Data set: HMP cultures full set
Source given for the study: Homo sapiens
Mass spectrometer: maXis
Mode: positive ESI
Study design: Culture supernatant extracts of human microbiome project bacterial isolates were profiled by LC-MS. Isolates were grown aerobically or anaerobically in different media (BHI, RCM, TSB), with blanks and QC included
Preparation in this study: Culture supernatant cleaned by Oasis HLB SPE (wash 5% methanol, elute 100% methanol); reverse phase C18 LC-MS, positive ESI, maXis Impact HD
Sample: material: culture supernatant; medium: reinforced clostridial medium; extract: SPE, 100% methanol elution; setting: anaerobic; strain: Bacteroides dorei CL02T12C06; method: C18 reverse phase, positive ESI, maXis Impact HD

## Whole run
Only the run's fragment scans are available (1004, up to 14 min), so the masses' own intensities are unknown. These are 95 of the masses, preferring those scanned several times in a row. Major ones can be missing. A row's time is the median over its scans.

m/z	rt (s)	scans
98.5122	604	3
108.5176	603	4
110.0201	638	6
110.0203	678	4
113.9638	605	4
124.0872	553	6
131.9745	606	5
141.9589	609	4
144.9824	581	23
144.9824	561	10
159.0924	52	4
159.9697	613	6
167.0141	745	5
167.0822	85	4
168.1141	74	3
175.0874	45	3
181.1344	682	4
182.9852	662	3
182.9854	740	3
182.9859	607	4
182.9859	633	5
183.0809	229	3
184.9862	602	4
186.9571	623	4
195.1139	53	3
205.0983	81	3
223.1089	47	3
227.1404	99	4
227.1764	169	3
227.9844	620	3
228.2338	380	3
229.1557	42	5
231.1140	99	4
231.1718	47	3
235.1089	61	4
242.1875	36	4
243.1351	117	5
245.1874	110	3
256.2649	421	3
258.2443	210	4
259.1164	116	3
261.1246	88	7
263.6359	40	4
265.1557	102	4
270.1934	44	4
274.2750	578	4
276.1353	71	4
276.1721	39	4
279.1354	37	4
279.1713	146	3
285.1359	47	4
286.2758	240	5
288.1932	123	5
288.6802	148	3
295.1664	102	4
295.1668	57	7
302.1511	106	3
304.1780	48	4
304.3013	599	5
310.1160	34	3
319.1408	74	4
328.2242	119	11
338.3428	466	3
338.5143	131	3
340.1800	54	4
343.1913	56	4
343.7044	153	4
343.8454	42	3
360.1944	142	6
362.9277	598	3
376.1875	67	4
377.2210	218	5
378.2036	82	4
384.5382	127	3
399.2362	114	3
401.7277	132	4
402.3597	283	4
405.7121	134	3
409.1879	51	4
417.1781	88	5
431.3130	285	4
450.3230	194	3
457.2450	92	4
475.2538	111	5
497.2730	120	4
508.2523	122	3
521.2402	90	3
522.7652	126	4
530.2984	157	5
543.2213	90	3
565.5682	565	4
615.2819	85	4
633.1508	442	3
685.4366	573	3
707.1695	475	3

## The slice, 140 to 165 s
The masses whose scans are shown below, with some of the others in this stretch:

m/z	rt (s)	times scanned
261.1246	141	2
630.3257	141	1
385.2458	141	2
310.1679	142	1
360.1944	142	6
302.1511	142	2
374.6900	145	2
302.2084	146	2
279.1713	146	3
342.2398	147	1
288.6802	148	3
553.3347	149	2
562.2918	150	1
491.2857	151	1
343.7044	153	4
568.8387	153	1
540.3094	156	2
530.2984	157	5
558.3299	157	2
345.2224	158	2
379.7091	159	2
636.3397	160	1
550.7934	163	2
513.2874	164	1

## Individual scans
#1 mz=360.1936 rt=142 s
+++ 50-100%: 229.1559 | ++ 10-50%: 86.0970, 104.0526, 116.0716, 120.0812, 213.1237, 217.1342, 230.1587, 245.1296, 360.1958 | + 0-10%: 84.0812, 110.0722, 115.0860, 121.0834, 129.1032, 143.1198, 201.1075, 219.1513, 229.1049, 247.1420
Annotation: Ion C16H30N3O4S+, likely [M+H]+ of C16H29N3O4S; structure open.
Fragment ions:
84.0812 C5H10N+
86.0970 C5H12N+
104.0526 C4H10NS+
120.0812 C8H10N+
213.1237 C10H17N2O3+ loss of C6H13NOS
217.1342 C13H17N2O+
229.1559 C14H19N3+•
360.1958 C16H30N3O4S+ (precursor)

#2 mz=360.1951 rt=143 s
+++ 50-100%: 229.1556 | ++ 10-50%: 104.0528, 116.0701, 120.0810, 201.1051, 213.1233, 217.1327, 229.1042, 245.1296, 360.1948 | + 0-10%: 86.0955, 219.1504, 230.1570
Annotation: Ion C16H30N3O4S+, likely [M+H]+ of C16H29N3O4S; structure open.
Structure candidates for C16H29N3O4S [M+H]+, most likely first:
Met-Pro-Ile, CCC(C)C(NC(=O)C1CCCN1C(=O)C(N)CCSC)C(=O)O, p=26%
Met-Pro-Leu, CSCCC(N)C(=O)N1CCCC1C(=O)NC(CC(C)C)C(=O)O, p=21%
none of these, p=53%
Fragment ions:
86.0955 C5H12N+
104.0528 C4H10NS+
116.0701 C5H10NO2+
120.0810 C8H10N+
201.1051 C9H17N2OS+ loss of C7H13NO3
213.1233 C10H17N2O3+ loss of C6H13NOS
217.1327 C13H17N2O+
229.1042 C15H17S+
229.1556 C11H21N2O3+ loss of C5H9NOS
360.1948 C16H30N3O4S+ (precursor)

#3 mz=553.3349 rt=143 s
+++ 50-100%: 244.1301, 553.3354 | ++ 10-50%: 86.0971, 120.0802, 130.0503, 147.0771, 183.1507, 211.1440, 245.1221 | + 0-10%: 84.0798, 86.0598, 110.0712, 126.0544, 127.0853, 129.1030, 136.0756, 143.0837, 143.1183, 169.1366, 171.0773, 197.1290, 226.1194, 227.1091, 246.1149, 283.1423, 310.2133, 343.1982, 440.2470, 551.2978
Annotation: Ion C26H45N6O7+, likely [M+H]+ of C26H44N6O7; structure open. A better scan would help confirm this.
Fragment ions:
84.0798 C5H10N+
86.0598 C4H8NO+
86.0971 C5H12N+
120.0802 C8H10N+
129.1030 C6H13N2O+
130.0503 C5H8NO3+
136.0756 C8H10NO+
143.1183 C7H15N2O+
147.0771 C5H11N2O3+
211.1440 C11H19N2O2+
245.1221 C9H17N4O4+
440.2470 C20H34N5O6+ loss of C6H11NO
553.3354 C26H45N6O7+ (precursor)

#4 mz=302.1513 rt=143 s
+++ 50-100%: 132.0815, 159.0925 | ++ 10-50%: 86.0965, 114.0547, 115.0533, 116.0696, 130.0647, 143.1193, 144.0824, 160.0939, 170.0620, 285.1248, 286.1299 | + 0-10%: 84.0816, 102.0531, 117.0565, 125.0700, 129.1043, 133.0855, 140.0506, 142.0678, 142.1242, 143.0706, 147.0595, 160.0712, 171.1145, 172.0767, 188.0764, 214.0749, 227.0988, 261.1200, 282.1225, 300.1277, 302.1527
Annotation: Likely trp-pro, NC(Cc1c[nH]c2ccccc12)C(=O)N1CCCC1C(=O)O or a close isomer (C16H19N3O3, [M+H]+).

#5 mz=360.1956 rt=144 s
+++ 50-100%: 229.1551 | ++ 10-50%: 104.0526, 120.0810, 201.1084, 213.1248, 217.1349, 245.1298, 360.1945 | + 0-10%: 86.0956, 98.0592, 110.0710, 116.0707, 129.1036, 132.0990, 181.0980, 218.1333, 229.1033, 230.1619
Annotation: Ion C16H30N3O4S+, likely [M+H]+ of C16H29N3O4S; structure open.
Structure candidates for C16H29N3O4S [M+H]+, most likely first:
Met-Pro-Ile, CCC(C)C(NC(=O)C1CCCN1C(=O)C(N)CCSC)C(=O)O, p=26%
Met-Pro-Leu, CSCCC(N)C(=O)N1CCCC1C(=O)NC(CC(C)C)C(=O)O, p=21%
none of these, p=53%
Fragment ions:
86.0956 C5H12N+
104.0526 C4H10NS+
110.0710 C5H8N3+
116.0707 C5H10NO2+
120.0810 C8H10N+
213.1248 C13H15N3+•
217.1349 C10H21N2OS+ loss of C6H9NO3
229.1033 C15H17S+
229.1551 C11H21N2O3+ loss of C5H9NOS
245.1298 C11H21N2O2S+ loss of C5H9NO2

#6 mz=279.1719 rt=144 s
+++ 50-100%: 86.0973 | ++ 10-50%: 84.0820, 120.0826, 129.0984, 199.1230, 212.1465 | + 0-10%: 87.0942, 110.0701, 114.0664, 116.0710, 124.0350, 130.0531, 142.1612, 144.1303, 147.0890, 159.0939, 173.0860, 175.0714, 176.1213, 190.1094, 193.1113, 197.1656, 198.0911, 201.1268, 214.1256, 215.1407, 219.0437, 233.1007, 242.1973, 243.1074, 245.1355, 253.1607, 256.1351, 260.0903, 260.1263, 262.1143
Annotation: Ion C15H23N2O3+, likely [M+H]+ of C15H22N2O3; structure open. A better scan would help confirm this.
Structure candidates for C15H22N2O3 [M+H]+, most likely first:
H-Leu-Phe-OH, CC(C)CC(N)C(=O)NC(Cc1ccccc1)C(=O)O, p=12%
H-Ile-Phe, CCC(C)C(N)C(=O)NC(Cc1ccccc1)C(=O)O, p=4%
none of these, p=84%
Fragment ions:
86.0973 C5H12N+ loss of C10H11NO3
116.0710 C5H10NO2+ loss of C10H13NO
197.1656 C11H21N2O+ loss of C4H2O2
198.0911 C13H12NO+
199.1230 C13H15N2+
201.1268 C14H17O+ loss of CH6N2O2

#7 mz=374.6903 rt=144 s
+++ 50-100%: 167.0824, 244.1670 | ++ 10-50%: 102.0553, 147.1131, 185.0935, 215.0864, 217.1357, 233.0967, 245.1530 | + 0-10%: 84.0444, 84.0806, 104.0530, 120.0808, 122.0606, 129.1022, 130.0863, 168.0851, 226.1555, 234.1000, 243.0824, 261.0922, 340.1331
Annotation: By mass alone: 120.0808 C8H10N+, 102.0553 C4H8NO2+, 84.0806 C5H10N+, 84.0444 C4H6NO+.

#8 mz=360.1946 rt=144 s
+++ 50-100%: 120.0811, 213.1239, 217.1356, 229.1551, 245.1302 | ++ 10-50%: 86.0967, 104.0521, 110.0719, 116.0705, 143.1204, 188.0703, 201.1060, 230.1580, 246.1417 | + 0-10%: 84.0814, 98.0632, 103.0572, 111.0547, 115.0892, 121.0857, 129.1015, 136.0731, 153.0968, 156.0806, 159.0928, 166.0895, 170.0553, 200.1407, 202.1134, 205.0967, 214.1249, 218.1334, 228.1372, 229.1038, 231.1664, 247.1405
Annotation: Ion C16H30N3O4S+, likely [M+H]+ of C16H29N3O4S; structure open.
Fragment ions:
84.0814 C5H10N+
86.0967 C5H12N+
103.0572 C5H11S+
104.0521 C4H10NS+
110.0719 C5H8N3+
111.0547 C5H7N2O+
116.0705 C5H10NO2+
120.0811 C8H10N+
129.1015 C6H13N2O+
156.0806 C11H10N+
166.0895 C6H16NO2S+ loss of C10H14N2O2
170.0553 C6H8N3O3+ loss of C10H22OS
188.0703 C11H10NO2+
201.1060 C9H17N2OS+ loss of C7H13NO3
213.1239 C10H17N2O3+ loss of C6H13NOS
217.1356 C10H21N2OS+ loss of C6H9NO3
228.1372 C15H18NO+
229.1038 C15H17S+
229.1551 C11H21N2O3+ loss of C5H9NOS
245.1302 C11H21N2O2S+ loss of C5H9NO2

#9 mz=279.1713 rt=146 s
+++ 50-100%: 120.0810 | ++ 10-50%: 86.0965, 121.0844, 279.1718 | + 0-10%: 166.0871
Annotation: Tentatively H-Phe-Leu-OH, CC(C)CC(NC(=O)C(N)Cc1ccccc1)C(=O)O or a related isomer (C15H22N2O3, [M+H]+).
Fragment ions:
86.0965 C5H12N+ loss of C10H11NO3
120.0810 C8H10N+ loss of C7H13NO3
279.1718 C15H23N2O3+ (precursor)

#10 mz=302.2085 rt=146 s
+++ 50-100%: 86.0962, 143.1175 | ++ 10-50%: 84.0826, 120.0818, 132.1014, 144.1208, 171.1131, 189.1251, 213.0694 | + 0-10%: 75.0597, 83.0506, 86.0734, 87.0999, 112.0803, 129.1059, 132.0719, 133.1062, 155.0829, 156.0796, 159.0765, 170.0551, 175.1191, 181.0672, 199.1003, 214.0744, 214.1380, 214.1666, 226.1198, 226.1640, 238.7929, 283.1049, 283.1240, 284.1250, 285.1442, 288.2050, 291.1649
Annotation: Ion C14H28N3O4+, likely [M+H]+ of C14H27N3O4; structure open. A better scan would help confirm this.
Structure candidates for C14H27N3O4 [M+H]+, most likely first:
Gly-Ile-Ile, CCC(C)C(NC(=O)C(NC(=O)CN)C(C)CC)C(=O)O, p=10%
Val-Ala-Ile, CCC(C)C(NC(=O)C(C)NC(=O)C(N)C(C)C)C(=O)O, p=9%
Gly-Leu-Ile, CCC(C)C(NC(=O)C(CC(C)C)NC(=O)CN)C(=O)O, p=8%
Gly-Ile-Leu, CCC(C)C(NC(=O)CN)C(=O)NC(CC(C)C)C(=O)O, p=5%
Gly-Leu-Leu, CC(C)CC(NC(=O)C(CC(C)C)NC(=O)CN)C(=O)O, p=3%
none of these, p=65%
Fragment ions:
86.0962 C5H12N+
132.1014 C6H14NO2+ loss of C8H14N2O2
143.1175 C7H15N2O+ loss of C7H13NO3
156.0796 C11H10N+
159.0765 C6H11N2O3+ loss of C8H17NO
171.1131 C8H15N2O2+ loss of C6H13NO2
189.1251 C11H15N3+•

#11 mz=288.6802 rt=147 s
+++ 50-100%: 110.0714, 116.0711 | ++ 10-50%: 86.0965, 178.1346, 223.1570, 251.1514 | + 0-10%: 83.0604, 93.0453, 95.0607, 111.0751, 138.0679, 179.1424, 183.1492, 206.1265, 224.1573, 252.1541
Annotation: By mass alone: 86.0965 C5H12N+, 83.0604 C4H7N2+. Commonly read as 86.0965 (leucine or isoleucine immonium), though other structures fit.

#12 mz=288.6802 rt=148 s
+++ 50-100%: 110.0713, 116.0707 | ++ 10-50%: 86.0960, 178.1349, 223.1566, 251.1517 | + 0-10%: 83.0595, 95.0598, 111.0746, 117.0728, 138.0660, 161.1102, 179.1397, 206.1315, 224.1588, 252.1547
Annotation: By mass alone: 86.0960 C5H12N+. Commonly read as 86.0960 (leucine or isoleucine immonium), though other structures fit.

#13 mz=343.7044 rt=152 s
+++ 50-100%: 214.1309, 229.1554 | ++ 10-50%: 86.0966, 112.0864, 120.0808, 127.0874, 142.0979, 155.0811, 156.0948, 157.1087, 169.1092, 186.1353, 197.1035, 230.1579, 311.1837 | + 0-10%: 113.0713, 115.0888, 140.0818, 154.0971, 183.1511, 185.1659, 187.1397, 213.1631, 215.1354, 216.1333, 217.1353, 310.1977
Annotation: By mass alone: 127.0874 C6H11N2O+, 120.0808 C8H10N+, 113.0713 C5H9N2O+, 86.0966 C5H12N+.

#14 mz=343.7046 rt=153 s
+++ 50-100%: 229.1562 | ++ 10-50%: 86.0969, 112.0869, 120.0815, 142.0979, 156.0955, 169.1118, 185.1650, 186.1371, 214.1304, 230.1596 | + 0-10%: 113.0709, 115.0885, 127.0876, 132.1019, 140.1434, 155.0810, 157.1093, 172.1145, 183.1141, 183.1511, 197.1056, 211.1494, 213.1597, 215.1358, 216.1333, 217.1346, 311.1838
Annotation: By mass alone: 120.0815 C8H10N+, 86.0969 C5H12N+.

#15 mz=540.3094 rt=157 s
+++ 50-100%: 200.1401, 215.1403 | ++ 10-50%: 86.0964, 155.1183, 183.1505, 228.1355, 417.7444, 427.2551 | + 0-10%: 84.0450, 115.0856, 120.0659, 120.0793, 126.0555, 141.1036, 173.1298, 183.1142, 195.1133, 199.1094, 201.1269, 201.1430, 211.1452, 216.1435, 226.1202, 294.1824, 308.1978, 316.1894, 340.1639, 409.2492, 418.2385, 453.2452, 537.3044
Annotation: By mass alone: 155.1183 C8H15N2O+, 126.0555 C6H8NO2+, 86.0964 C5H12N+. Commonly read as 86.0964 (leucine or isoleucine immonium), though other structures fit.

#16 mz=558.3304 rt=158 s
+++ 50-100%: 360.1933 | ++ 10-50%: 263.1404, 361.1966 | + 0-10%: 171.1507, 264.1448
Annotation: Likely CC(C)C(N)C(=O)NC(C(=O)N1CCCC1C(=O)N1CCCC1C(=O)NC(Cc1ccccc1)C(=O)O)C(C)C or a close isomer (C29H43N5O6, [M+H]+).
Fragment ions:
360.1933 C19H26N3O4+ loss of C10H18N2O2

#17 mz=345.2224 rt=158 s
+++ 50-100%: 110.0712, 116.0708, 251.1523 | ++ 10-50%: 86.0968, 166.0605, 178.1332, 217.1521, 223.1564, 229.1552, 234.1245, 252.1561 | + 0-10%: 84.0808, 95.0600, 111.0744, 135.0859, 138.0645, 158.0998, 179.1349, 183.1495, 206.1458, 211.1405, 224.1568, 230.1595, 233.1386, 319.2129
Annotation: Reads as magnesium adduct ion (MgC13H34N2O5Na+).

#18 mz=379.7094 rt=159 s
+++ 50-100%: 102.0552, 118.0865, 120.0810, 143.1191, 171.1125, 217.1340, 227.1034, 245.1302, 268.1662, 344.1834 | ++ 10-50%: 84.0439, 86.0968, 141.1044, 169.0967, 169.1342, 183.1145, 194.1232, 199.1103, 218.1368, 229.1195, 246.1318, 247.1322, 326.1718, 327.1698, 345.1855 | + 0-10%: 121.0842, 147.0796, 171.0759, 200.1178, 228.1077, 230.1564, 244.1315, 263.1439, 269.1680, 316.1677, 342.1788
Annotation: By mass alone: 169.1342 C9H17N2O+, 120.0810 C8H10N+, 118.0865 C5H12NO2+, 102.0552 C4H8NO2+, 86.0968 C5H12N+, 84.0439 C4H6NO+. Commonly read as 120.0810 (phenylalanine immonium), 86.0968 (leucine or isoleucine immonium), 84.0439 (glutamate or glutamine fragment), though other structures fit.

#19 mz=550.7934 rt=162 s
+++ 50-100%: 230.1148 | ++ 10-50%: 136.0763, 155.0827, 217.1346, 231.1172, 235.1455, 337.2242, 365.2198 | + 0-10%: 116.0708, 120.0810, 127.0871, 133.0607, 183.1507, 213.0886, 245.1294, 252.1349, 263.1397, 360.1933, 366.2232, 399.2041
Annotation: By mass alone: 136.0763 C8H10NO+, 120.0810 C8H10N+. Commonly read as 136.0763 (tyrosine immonium), though other structures fit.

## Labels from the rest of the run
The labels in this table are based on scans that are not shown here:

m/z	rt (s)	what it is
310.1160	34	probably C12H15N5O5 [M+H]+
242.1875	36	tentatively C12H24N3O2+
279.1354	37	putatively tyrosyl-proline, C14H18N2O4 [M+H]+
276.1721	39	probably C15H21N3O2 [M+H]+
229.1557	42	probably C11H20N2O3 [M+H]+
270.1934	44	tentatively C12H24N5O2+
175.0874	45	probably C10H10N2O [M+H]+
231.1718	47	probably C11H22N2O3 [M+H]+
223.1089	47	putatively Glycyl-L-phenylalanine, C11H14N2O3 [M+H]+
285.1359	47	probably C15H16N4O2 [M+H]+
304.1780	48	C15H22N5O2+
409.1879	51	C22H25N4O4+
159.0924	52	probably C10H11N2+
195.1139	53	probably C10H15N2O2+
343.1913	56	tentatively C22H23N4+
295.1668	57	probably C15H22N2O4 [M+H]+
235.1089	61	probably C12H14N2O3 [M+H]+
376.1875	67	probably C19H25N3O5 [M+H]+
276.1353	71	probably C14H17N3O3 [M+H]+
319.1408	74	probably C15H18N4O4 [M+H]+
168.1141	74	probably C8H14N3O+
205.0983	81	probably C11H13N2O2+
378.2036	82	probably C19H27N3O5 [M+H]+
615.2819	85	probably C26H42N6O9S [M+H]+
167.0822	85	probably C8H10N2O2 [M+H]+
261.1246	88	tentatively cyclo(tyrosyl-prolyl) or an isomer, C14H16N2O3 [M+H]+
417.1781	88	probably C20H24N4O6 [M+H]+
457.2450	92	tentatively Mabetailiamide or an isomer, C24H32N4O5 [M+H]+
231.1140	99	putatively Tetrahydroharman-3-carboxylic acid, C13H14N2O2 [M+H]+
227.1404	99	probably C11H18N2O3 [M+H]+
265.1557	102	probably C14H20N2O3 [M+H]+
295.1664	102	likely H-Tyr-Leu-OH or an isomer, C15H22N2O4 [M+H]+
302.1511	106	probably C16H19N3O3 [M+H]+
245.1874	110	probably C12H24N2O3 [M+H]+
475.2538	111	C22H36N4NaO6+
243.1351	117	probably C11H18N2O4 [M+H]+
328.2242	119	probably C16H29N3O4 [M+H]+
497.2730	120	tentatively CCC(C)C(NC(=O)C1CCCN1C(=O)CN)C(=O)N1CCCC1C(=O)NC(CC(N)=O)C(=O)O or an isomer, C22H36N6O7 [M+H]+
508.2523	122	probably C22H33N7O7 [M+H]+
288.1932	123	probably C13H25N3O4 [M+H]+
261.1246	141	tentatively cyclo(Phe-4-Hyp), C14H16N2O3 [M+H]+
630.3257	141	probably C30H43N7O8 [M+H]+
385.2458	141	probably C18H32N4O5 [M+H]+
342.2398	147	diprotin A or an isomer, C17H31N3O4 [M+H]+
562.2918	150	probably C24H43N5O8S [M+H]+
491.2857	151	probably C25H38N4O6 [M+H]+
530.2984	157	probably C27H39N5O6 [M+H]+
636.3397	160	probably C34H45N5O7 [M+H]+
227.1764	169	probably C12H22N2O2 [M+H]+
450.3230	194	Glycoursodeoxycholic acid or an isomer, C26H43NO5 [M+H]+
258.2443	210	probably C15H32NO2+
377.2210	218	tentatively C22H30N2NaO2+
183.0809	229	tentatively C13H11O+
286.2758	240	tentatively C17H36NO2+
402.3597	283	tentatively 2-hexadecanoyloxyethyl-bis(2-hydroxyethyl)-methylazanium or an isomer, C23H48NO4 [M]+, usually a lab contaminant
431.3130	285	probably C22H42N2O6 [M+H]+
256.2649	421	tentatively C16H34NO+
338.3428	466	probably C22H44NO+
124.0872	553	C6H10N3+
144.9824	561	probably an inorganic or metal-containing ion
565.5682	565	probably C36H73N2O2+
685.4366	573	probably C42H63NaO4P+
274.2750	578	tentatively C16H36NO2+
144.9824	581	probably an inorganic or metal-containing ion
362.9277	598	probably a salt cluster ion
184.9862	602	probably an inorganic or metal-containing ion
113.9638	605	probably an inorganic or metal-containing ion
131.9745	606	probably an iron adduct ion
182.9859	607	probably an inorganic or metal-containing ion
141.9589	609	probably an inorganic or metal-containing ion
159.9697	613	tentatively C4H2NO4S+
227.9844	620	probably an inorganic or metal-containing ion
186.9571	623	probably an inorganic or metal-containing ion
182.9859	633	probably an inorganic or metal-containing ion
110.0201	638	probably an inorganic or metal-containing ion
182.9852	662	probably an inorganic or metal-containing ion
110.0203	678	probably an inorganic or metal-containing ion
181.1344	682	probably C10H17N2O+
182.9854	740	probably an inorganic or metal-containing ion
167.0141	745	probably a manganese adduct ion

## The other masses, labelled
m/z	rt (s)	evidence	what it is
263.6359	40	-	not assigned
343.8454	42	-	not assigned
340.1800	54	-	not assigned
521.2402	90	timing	probably [2M+H]+ of the molecule that gives 261.1246 (tentatively cyclo(tyrosyl-prolyl) or an isomer)
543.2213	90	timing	probably [2M+Na]+ of the molecule that gives 261.1246 (tentatively cyclo(tyrosyl-prolyl) or an isomer)
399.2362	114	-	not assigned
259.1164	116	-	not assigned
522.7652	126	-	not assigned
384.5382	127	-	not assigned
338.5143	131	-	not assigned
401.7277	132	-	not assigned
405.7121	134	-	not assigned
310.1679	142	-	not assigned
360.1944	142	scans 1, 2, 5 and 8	probably C16H29N3O4S [M+H]+
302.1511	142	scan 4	likely trp-pro or an isomer, C16H19N3O3 [M+H]+
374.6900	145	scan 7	not assigned
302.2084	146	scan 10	probably C14H27N3O4 [M+H]+
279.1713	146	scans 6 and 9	tentatively H-Phe-Leu-OH or an isomer, C15H22N2O3 [M+H]+
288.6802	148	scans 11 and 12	not assigned
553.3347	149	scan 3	probably C26H44N6O7 [M+H]+
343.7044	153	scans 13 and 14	not assigned
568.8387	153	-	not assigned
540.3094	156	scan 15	not assigned
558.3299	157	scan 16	likely CC(C)C(N)C(=O)NC(C(=O)N1CCCC1C(=O)N1CCCC1C(=O)NC(Cc1ccccc1)C(=O)O)C(C)C or an isomer, C29H43N5O6 [M+H]+
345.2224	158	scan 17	probably a magnesium adduct ion
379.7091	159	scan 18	not assigned
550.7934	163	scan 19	not assigned
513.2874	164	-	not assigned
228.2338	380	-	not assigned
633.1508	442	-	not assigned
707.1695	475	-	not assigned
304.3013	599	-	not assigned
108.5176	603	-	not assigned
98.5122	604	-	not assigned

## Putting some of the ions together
- At 88 s, 3 masses probably come from one molecule, tentatively cyclo(tyrosyl-prolyl) or an isomer (C14H16N2O3): 261.1246 [M+H]+, 521.2402 [2M+H]+ and 543.2213 [2M+Na]+.